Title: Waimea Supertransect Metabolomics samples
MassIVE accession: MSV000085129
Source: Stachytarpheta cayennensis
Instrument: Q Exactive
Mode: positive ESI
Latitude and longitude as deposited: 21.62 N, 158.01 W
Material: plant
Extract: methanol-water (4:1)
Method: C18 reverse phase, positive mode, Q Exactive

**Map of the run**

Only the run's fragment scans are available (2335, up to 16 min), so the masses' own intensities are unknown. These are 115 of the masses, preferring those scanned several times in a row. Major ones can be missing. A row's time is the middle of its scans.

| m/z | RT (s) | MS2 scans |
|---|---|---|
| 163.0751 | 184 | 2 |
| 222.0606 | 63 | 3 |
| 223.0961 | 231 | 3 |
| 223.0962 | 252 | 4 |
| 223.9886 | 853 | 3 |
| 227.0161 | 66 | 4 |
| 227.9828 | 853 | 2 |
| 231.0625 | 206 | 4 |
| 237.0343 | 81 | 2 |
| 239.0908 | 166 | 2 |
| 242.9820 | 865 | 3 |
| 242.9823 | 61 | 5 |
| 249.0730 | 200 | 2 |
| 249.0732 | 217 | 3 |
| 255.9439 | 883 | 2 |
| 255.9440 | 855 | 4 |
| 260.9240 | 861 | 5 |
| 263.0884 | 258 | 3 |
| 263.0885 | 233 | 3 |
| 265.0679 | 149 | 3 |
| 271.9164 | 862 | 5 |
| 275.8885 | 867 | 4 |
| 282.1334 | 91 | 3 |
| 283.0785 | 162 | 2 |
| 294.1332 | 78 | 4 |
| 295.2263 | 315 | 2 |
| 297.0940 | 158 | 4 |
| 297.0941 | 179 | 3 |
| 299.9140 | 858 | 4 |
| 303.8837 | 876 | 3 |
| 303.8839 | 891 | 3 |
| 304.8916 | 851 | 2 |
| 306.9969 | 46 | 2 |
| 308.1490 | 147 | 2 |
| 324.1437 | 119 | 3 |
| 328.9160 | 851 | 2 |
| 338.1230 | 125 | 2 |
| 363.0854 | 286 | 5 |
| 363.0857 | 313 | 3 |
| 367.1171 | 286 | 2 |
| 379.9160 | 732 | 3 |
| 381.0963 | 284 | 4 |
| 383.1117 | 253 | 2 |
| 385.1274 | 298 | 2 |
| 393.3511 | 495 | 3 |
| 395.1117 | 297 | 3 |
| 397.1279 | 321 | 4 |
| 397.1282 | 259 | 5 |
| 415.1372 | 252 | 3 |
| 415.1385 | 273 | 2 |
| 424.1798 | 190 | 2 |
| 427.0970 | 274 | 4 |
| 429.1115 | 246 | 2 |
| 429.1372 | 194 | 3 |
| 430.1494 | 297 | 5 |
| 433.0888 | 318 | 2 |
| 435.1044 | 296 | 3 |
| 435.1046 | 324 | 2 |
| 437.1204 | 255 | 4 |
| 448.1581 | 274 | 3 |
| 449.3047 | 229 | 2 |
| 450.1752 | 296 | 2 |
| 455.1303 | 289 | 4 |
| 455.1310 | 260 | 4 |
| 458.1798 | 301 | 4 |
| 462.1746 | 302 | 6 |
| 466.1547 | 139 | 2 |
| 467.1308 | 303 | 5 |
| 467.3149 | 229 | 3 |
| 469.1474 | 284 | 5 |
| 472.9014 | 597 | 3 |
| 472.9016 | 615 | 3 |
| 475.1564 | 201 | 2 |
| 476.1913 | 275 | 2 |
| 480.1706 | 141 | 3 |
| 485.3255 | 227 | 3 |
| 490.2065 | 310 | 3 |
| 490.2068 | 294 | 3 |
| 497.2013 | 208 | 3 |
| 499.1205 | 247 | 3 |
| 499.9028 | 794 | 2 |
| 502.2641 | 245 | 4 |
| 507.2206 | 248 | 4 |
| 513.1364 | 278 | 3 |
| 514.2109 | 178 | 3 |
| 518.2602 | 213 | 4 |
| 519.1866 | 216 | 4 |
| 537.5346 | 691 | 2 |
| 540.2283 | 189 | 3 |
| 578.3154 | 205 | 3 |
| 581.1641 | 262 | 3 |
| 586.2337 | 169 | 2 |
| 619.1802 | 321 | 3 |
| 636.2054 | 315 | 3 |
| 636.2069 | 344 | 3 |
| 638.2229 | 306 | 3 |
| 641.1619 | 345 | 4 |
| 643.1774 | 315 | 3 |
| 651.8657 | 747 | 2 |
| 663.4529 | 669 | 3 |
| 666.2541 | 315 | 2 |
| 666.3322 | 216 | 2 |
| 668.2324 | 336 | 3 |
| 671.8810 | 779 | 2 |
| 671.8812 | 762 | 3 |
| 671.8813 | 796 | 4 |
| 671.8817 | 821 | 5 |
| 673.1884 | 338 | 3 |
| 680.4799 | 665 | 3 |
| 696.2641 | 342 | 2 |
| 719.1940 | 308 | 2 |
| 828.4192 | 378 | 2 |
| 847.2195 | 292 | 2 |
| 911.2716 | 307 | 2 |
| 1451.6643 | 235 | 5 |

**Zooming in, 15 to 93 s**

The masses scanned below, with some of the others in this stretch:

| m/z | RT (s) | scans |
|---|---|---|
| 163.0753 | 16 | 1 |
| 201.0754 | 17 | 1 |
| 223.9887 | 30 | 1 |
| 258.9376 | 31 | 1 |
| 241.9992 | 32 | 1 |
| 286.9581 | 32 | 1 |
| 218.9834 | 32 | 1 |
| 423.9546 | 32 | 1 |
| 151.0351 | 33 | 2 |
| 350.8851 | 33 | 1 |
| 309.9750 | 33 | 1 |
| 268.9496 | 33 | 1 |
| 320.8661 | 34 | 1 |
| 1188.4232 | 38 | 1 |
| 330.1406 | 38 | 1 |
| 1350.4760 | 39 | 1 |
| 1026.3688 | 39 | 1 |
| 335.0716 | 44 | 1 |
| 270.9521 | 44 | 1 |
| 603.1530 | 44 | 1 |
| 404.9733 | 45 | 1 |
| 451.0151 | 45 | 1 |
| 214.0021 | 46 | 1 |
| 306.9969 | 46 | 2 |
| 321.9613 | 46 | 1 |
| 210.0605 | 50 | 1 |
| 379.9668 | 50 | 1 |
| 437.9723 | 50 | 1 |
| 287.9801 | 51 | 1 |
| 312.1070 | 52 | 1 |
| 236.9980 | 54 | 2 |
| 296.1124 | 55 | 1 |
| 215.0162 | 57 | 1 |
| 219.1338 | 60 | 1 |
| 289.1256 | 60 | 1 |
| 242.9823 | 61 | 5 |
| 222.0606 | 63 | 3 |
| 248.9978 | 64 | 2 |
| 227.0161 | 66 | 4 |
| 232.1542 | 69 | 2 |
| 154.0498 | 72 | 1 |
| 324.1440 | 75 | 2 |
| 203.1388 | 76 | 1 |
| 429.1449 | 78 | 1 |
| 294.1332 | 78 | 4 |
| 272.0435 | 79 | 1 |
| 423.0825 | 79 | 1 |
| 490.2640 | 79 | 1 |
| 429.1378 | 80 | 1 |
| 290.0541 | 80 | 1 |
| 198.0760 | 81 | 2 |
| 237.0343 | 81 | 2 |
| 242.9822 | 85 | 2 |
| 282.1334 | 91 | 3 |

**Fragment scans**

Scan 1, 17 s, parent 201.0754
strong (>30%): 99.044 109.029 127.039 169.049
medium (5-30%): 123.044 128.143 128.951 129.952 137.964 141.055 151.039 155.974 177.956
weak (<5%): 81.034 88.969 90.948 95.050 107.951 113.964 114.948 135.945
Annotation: Ion C9H13O5+, likely [M+H]+ of C9H12O5; structure open.
Peak assignments:
- m/z 99.044 C5H7O2+
- m/z 109.029 C6H5O2+
- m/z 123.044 C7H7O2+
- m/z 127.039 C6H7O3+
- m/z 141.055 C7H9O3+
- m/z 151.039 C8H7O3+
- m/z 169.049 C8H9O4+

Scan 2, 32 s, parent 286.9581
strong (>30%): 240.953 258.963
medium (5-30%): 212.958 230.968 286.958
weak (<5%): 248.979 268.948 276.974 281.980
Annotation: Reads as inorganic or metal-containing ion.

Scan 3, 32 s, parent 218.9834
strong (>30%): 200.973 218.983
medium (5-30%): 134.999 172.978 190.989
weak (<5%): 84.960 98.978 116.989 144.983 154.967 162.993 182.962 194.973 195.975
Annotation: Reads as inorganic or metal-containing ion. A better scan would help confirm this.

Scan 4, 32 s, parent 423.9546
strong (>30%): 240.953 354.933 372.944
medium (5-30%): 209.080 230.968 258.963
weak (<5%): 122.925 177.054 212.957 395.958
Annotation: Reads as inorganic or metal-containing ion.

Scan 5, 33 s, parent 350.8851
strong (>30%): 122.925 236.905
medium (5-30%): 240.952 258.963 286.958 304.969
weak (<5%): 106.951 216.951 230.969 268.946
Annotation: Reads as inorganic or metal-containing ion.

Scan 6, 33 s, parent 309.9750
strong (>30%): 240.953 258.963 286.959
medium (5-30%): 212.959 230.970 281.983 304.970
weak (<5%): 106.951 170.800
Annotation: Reads as inorganic or metal-containing ion.

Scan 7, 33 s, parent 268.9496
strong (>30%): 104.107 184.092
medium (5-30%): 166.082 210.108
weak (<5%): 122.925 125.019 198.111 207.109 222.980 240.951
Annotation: Reads as inorganic or metal-containing ion. A better scan would help confirm this.

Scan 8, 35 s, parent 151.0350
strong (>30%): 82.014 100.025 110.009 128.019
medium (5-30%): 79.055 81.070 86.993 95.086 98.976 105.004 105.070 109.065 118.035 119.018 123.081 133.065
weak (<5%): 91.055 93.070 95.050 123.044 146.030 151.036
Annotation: Likely magnesium adduct ion: MgC5H7N2O2+.

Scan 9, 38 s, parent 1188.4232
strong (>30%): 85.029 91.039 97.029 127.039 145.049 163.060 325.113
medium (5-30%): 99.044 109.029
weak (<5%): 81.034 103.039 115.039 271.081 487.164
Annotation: Fragments with one fitting formula: 163.060 C6H11O5+, 145.049 C6H9O4+, 127.039 C6H7O3+, 109.029 C6H5O2+, 99.044 C5H7O2+, 97.029 C5H5O2+, 91.039 C3H7O3+, 85.029 C4H5O2+. No formula scored well. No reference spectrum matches.

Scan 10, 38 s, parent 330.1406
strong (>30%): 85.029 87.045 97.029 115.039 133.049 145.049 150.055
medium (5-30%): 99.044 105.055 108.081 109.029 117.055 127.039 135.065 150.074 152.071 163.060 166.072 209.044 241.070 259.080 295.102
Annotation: Fragments with one fitting formula: 166.072 C6H8N5O+, 163.060 C6H11O5+, 152.071 C8H10NO2+, 145.049 C6H9O4+, 135.065 C5H11O4+, 133.049 C5H9O4+, 127.039 C6H7O3+, 117.055 C5H9O3+, 115.039 C5H7O3+, 109.029 C6H5O2+, 108.081 C7H10N+, 105.055 C4H9O3+, 99.044 C5H7O2+, 97.029 C5H5O2+, 87.045 C4H7O2+, 85.029 C4H5O2+. Formula candidates: C12H20N5O6+, score 0.48. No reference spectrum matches.

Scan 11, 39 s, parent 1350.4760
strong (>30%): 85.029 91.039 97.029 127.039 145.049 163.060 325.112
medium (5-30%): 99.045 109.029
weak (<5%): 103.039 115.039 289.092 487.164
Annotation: Fragments with one fitting formula: 163.060 C6H11O5+, 145.049 C6H9O4+, 127.039 C6H7O3+, 109.029 C6H5O2+, 97.029 C5H5O2+, 91.039 C3H7O3+, 85.029 C4H5O2+. No formula scored well. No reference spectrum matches.

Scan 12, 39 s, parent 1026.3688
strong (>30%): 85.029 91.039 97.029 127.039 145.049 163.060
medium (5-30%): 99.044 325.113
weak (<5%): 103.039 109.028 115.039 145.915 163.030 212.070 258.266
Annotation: Fragments with one fitting formula: 145.049 C6H9O4+, 127.039 C6H7O3+, 99.044 C5H7O2+, 97.029 C5H5O2+, 91.039 C3H7O3+, 85.029 C4H5O2+. No formula scored well. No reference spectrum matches.

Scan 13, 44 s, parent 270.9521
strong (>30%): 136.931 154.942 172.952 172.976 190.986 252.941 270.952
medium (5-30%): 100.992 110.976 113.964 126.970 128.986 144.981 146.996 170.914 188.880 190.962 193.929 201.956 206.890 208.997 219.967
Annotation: Reads as inorganic or metal-containing ion.

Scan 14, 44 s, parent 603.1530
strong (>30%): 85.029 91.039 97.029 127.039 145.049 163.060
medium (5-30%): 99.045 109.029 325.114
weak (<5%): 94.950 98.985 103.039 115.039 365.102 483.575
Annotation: Formula candidates: C23H32NaO17+, score 0.60. Top candidate: [M+Na]+ of C23H32O17. If C23H32NaO17+: peaks explained: 325.114 C12H21O10+, 163.060 C6H11O5+, 145.049 C6H9O4+, 127.039 C6H7O3+, 115.039 C5H7O3+, 109.029 C6H5O2+, 99.045 C5H7O2+, 97.029 C5H5O2+, 91.039 C3H7O3+, 85.029 C4H5O2+. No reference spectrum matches.

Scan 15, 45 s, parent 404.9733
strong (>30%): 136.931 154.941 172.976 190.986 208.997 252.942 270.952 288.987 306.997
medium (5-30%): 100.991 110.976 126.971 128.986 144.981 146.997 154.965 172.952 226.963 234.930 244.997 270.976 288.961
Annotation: Reads as inorganic or metal-containing ion.

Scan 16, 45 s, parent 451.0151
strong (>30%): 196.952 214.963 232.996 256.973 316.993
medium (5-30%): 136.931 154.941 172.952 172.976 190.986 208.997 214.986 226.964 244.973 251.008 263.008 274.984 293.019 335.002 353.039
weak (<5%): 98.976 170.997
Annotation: Precursor loses H3PO4 to 353.039, C6H8O6 to 274.984. No formula scored well. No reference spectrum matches.

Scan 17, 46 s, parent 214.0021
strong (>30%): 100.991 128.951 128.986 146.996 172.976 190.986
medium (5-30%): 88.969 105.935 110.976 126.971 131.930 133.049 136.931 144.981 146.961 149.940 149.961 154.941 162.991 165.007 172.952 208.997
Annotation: Reads as inorganic or metal-containing ion.

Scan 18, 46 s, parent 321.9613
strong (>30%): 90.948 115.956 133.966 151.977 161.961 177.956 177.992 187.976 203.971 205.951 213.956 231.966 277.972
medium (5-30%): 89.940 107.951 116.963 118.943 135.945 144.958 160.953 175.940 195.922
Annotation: Reads as inorganic or metal-containing ion.

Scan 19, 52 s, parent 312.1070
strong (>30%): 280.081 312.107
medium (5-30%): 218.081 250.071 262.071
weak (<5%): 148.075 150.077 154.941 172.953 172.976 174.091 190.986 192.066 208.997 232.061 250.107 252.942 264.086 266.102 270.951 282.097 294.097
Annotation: Best ion formula, uncertain: C14H18NO7+.
Peak assignments:
- m/z 148.075 C9H10NO+
- m/z 174.091 C11H12NO+
- m/z 192.066 C10H10NO3+
- m/z 218.081 C12H12NO3+
- m/z 232.061 C12H10NO4+
- m/z 250.071 C12H12NO5+
- m/z 250.107 C13H16NO4+
- m/z 262.071 C13H12NO5+
- m/z 266.102 C13H16NO5+
- m/z 280.081 C13H14NO6+
- m/z 282.097 C13H16NO6+
- m/z 294.097 C14H16NO6+
- m/z 312.107 C14H18NO7+ (precursor)

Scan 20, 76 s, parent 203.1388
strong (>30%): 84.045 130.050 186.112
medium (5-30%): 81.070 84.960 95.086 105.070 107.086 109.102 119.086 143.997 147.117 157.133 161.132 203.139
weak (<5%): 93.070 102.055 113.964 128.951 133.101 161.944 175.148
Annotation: Ion C9H19N2O3+, likely [M+H]+ of C9H18N2O3; structure open.
Peak assignments:
- m/z 81.070 C6H9+
- m/z 84.045 C4H6NO+
- m/z 95.086 C7H11+
- m/z 105.070 C8H9+
- m/z 107.086 C8H11+
- m/z 109.102 C8H13+
- m/z 130.050 C5H8NO3+
- m/z 157.133 C8H17N2O+
- m/z 186.112 C9H16NO3+
- m/z 203.139 C9H19N2O3+ (precursor)

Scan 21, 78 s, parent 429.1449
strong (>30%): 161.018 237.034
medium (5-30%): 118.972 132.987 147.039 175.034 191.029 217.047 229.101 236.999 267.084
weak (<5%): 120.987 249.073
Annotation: Formula candidates: C15H30N2O8PS+, score 0.72. If C15H30N2O8PS+: fragment formulas: 237.034 C8H14O4PS+, 229.101 C10H17N2O2S+, 217.047 C5H14O7P+. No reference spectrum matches.

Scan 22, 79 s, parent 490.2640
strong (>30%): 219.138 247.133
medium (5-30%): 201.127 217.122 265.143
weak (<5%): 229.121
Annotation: Best ion formula, uncertain: C23H40NO10+.
Peak assignments:
- m/z 201.127 C14H17O+
- m/z 217.122 C14H17O2+
- m/z 219.138 C14H19O2+
- m/z 247.133 C15H19O3+
- m/z 265.143 C15H21O4+

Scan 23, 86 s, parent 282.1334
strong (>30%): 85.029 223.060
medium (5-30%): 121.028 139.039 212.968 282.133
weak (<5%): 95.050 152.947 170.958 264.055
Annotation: The ion is C14H20NO5+.
Peak assignments:
- m/z 85.029 C4H5O2+
- m/z 121.028 C7H5O2+
- m/z 139.039 C7H7O3+
- m/z 223.060 C11H11O5+
- m/z 282.133 C14H20NO5+ (precursor)

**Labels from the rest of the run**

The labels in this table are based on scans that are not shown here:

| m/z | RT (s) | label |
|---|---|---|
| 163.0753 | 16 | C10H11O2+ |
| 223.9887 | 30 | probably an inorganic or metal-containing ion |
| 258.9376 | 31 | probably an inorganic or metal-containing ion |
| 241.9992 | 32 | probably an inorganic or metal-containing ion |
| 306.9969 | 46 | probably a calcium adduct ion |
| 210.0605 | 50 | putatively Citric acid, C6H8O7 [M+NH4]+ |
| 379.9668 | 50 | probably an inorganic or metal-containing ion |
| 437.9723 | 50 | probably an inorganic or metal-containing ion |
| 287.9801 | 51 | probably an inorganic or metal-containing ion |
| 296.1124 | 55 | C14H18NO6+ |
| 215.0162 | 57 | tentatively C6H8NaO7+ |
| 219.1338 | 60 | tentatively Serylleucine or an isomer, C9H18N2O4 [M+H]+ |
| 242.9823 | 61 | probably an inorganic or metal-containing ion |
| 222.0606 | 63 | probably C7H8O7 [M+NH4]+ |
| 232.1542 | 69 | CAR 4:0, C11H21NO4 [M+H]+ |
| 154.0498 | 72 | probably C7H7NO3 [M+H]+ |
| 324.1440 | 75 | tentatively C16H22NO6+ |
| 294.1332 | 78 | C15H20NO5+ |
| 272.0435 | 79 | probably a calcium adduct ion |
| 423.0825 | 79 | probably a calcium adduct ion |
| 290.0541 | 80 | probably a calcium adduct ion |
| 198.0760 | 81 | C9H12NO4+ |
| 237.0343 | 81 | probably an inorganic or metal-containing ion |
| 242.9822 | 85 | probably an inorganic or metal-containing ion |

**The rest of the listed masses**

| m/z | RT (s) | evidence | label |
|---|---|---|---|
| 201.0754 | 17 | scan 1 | probably C9H12O5 [M+H]+ |
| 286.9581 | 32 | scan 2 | probably an inorganic or metal-containing ion |
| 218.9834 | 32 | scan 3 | probably an inorganic or metal-containing ion |
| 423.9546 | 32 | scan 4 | probably an inorganic or metal-containing ion |
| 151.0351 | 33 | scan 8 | probably a magnesium adduct ion |
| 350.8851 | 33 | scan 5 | probably an inorganic or metal-containing ion |
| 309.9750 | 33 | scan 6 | probably an inorganic or metal-containing ion |
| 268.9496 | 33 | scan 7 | probably an inorganic or metal-containing ion |
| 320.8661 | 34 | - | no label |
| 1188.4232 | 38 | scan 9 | no label |
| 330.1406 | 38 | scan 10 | no label |
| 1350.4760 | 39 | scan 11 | no label |
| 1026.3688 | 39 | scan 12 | no label |
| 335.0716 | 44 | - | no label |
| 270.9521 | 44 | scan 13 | probably an inorganic or metal-containing ion |
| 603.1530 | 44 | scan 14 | no label |
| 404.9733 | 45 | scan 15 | probably an inorganic or metal-containing ion |
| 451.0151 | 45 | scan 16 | no label |
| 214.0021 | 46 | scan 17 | probably an inorganic or metal-containing ion |
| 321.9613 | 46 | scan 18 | probably an inorganic or metal-containing ion |
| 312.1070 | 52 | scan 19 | tentatively C14H18NO7+ |
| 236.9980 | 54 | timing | probably [M+2Na-H]+ of the molecule that gives 210.0605 (putatively Citric acid) |
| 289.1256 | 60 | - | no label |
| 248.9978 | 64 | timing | probably [M+2Na-H]+ of the molecule that gives 222.0606 (C7H8O7) |
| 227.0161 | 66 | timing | probably [M+Na]+ of the molecule that gives 222.0606 (C7H8O7) |
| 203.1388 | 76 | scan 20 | probably C9H18N2O3 [M+H]+ |
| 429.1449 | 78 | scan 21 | no label |
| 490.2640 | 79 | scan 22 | tentatively C23H40NO10+ |
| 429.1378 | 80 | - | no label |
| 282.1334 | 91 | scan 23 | C14H20NO5+ |

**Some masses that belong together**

- At 50 s, 2 masses probably come from one molecule, putatively Citric acid (C6H8O7): 210.0605 [M+NH4]+ and 236.9980 [M+2Na-H]+.
- At 63 s, 3 masses probably come from one molecule, C7H8O7: 222.0606 [M+NH4]+, 227.0161 [M+Na]+ and 248.9978 [M+2Na-H]+.